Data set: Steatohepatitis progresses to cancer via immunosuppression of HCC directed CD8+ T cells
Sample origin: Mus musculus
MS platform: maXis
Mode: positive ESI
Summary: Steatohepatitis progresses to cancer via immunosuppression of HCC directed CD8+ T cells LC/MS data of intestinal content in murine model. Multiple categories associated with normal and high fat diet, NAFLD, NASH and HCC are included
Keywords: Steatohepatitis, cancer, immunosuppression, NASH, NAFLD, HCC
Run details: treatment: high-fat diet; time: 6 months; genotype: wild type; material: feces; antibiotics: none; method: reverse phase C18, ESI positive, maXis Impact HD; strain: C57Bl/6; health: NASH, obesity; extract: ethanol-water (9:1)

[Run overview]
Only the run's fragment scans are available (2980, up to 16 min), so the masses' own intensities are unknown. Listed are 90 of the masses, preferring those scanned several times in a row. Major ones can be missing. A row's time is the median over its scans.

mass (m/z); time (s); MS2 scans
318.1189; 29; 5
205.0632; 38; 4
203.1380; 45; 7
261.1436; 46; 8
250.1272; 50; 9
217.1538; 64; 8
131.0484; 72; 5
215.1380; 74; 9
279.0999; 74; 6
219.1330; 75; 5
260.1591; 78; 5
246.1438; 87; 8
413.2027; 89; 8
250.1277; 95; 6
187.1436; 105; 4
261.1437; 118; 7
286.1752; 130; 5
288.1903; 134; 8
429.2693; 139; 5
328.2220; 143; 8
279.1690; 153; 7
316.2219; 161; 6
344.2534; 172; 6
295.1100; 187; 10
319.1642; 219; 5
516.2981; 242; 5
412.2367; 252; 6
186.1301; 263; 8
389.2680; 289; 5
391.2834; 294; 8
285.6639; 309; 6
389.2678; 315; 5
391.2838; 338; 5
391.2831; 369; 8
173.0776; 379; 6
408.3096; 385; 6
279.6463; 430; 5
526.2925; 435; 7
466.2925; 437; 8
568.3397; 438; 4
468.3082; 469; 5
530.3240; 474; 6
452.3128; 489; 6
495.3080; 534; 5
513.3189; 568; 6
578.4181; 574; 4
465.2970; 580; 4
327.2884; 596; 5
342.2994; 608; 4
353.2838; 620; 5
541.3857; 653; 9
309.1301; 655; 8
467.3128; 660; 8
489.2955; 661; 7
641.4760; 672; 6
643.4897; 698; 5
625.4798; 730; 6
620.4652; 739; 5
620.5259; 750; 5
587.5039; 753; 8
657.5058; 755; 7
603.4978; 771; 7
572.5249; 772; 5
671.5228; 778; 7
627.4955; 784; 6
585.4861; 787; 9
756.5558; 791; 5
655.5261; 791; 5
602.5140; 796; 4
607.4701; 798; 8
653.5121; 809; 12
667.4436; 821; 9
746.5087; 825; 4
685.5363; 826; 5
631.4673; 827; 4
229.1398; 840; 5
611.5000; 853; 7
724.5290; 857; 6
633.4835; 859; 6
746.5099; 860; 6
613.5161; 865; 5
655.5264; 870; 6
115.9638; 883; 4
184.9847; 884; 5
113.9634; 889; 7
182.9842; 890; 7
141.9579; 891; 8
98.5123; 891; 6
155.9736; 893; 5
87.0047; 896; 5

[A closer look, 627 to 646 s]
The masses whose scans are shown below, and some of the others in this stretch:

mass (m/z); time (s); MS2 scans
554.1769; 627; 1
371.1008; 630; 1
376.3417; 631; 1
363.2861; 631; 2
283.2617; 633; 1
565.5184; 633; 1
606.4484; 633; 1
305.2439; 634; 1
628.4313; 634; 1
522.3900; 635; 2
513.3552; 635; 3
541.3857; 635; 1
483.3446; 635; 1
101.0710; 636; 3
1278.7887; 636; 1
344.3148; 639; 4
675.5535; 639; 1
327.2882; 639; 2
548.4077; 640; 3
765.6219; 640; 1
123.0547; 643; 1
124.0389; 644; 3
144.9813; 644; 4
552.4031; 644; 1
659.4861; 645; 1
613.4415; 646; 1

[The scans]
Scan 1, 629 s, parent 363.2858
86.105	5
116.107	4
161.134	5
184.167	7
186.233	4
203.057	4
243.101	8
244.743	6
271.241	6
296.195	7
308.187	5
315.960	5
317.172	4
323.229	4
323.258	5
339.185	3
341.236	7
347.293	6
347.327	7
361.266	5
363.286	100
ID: Ion formula probably C21H40NaO3+. Another ion of the same compound would help confirm this.

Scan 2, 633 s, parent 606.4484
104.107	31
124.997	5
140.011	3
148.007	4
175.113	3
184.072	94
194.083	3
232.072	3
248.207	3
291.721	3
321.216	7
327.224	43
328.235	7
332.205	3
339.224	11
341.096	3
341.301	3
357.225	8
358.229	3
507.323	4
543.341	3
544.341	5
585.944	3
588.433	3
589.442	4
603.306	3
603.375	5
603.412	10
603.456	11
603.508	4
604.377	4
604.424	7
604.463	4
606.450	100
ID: Fragments are those of a lysophosphatidylcholine. Mass fits LPC 24:1, C32H64NO7P, as [M+H]+.
Annotated peaks: 104.107 = C5H14NO+; 184.072 = C5H15NO4P+; 321.216 = C16H34O4P+; 606.450 = C32H65NO7P+ precursor

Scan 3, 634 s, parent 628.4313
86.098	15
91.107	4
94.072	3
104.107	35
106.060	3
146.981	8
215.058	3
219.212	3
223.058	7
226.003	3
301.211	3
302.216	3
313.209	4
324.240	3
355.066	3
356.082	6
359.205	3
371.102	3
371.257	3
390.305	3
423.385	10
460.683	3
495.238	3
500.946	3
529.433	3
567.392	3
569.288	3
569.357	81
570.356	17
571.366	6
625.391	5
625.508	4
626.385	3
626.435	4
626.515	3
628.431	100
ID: Appears at about the same time as scan 2, and together they fit one molecule, C32H64NO7P, as [M+H]+ there and [M+Na]+ here. [M+Na]+ of LPC 24:1, C32H64NO7P. Estimated probability 0.91.
Annotated peaks: 104.107 = C5H14NO+; 146.981 = C2H5NaO4P+; 569.357 = C29H55NaO7P+ (loss of C3H9N); 570.356 = C28H54NNaO7P+ (loss of C4H10); 628.431 = C32H64NNaO7P+ precursor

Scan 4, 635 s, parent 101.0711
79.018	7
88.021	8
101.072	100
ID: Ion formula probably C4H9N2O+. This scan alone may not settle the call.

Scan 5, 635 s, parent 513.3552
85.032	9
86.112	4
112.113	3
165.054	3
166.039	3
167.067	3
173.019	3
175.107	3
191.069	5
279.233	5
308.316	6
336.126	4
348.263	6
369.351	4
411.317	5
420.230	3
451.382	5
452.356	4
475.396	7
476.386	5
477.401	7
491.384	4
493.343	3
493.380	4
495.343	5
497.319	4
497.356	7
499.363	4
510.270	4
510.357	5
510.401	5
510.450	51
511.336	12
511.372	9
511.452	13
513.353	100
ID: Ion formula probably C30H50NaO5+. This scan alone may not settle the call.

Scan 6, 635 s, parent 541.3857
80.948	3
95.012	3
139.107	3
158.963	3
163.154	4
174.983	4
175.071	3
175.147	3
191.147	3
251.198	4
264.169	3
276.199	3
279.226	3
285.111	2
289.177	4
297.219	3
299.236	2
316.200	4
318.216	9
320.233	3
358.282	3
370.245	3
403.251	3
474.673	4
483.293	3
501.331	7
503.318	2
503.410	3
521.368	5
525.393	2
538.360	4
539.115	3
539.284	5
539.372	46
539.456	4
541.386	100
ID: Low-mass fragments fit 163.154 C6H19N4O+, 95.012 C5H3O2+. No confident formula. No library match.

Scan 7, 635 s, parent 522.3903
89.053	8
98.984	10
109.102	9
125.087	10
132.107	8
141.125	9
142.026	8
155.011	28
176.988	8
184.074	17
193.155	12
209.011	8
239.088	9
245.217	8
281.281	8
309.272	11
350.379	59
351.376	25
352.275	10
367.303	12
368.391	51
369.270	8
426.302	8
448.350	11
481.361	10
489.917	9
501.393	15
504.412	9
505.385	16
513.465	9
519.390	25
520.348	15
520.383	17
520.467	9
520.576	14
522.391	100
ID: Ion formula C27H57NO6P+; adduct and structure open. This scan alone may not settle the call.

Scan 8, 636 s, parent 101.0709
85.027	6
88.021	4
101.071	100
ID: Ion formula probably C4H9N2O+. This scan alone may not settle the call.

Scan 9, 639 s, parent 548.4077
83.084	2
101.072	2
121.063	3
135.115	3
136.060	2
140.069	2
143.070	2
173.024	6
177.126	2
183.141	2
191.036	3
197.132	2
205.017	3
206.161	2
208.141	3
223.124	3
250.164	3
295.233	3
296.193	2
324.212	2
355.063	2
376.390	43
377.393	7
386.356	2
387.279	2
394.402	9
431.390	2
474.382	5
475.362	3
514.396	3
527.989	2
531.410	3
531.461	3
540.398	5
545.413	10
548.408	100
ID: Probably LPE O-24:2, C29H58NO6P, as [M+H]+. This scan alone may not settle the call. Estimated probability 0.75.
Annotated peaks: 83.084 = C6H11+; 135.115 = C10H15+; 140.069 = C7H10NO2+; 143.070 = C7H11O3+; 177.126 = C12H17O+; 197.132 = C15H17+; 376.390 = C26H50N+; 394.402 = C26H52NO+; 548.408 = C29H59NO6P+ precursor

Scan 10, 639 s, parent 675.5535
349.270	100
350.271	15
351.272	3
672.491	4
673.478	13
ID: Likely formula C20H38O3 ([2M+Na]+, ion C40H76NaO6+). Estimated probability 0.92. Class: Fatty Acyls. Another ion of the same compound would help confirm this.

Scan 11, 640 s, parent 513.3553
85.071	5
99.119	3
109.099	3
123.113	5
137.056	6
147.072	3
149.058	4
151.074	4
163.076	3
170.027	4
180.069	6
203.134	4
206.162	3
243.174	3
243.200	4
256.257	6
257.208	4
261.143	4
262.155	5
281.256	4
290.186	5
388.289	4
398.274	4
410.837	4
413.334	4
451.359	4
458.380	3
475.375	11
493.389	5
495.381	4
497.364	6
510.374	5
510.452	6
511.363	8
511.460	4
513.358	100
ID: Ion formula probably C30H50NaO5+. This scan alone may not settle the call.

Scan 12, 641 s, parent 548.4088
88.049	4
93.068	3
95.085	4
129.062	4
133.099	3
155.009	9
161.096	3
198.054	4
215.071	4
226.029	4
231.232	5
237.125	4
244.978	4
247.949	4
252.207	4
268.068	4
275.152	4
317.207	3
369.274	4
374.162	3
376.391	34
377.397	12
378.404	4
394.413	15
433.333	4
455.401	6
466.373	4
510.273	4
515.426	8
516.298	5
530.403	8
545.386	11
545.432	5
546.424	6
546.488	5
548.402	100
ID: Probably LPE O-24:2, C29H58NO6P, as [M+H]+. This scan alone may not settle the call. Estimated probability 0.74.
Annotated peaks: 93.068 = C7H9+; 95.085 = C7H11+; 155.009 = C3H8O5P+; 161.096 = C11H13O+; 231.232 = C14H31O2+; 369.274 = C18H42O5P+; 376.391 = C26H50N+; 548.402 = C29H59NO6P+ precursor

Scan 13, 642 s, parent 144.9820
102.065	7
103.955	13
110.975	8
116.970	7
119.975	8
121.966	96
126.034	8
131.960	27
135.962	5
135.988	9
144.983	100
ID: Likely inorganic or metal-containing ion. Estimated probability 0.80.

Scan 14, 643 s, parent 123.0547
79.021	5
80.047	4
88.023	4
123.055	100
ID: Likely formula C6H6N2O ([M+H]+, ion C6H7N2O+).

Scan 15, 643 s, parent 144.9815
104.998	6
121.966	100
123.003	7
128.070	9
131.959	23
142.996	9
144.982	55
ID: Likely inorganic or metal-containing ion. Estimated probability 0.80.

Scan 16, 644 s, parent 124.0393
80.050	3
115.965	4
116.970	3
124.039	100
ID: Ion formula probably C6H6NO2+.

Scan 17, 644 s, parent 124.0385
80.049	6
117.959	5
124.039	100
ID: Likely nicotinic acid, O=C(O)c1cccnc1 (C6H5NO2, [M+H]+). Estimated probability 0.72. Class: Pyridines and derivatives. This scan alone may not settle the call.
Chance of each structure for C6H5NO2 [M+H]+: 0.72 nicotinic acid, O=C(O)c1cccnc1; 0.04 3,4-didehydro-1,2-dihydropyridine-6-carboxylic acid, O=C(O)C1=CC#CCN1; 0.04 1,4-dihydrofuro[3,4-b]pyrrol-6-one, O=C1OCc2cc[nH]c21; 0.20 something else
Annotated peaks: 80.049 = C5H6N+ (loss of CO2); 124.039 = C6H6NO2+ precursor

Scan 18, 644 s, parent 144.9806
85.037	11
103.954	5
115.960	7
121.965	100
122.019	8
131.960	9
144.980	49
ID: Likely inorganic or metal-containing ion. Estimated probability 0.80.

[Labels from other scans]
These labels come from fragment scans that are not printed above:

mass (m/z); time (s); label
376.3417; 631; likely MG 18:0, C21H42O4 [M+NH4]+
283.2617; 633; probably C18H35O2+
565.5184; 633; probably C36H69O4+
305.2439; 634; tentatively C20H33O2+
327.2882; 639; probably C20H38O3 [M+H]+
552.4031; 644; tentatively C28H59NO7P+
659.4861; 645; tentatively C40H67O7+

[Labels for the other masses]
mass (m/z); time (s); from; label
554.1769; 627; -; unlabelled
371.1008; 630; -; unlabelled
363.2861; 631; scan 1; tentatively C21H40NaO3+
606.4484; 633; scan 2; LPC 24:1, C32H64NO7P [M+H]+
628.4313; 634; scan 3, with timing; probably [M+Na]+ of the molecule that gives 606.4484 (LPC 24:1)
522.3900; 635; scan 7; probably C27H57NO6P+
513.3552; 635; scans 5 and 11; tentatively C30H50NaO5+
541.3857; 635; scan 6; unlabelled
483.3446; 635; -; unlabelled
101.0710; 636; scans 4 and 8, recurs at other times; tentatively C4H9N2O+ (perhaps background, or a peak's tail)
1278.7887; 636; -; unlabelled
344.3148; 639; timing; probably [M+NH4]+ of the molecule that gives 327.2882 (C20H38O3)
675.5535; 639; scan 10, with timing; probably [2M+Na]+ of the molecule that gives 327.2882 (C20H38O3)
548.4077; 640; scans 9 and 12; likely LPE O-24:2, C29H58NO6P [M+H]+
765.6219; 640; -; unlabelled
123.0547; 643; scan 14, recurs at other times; probably C6H6N2O [M+H]+ (perhaps background, or a peak's tail)
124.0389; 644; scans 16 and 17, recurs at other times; likely nicotinic acid, C6H5NO2 [M+H]+ (perhaps background, or a peak's tail)
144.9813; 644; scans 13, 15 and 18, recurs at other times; probably an inorganic or metal-containing ion (perhaps background, or a peak's tail)
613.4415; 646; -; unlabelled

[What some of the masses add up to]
- At 633 s, 2 masses probably come from one molecule, LPC 24:1 (C32H64NO7P): 606.4484 [M+H]+ and 628.4313 [M+Na]+.
- At 639 s, 3 masses probably come from one molecule, C20H38O3: 327.2882 [M+H]+, 344.3148 [M+NH4]+ and 675.5535 [2M+Na]+.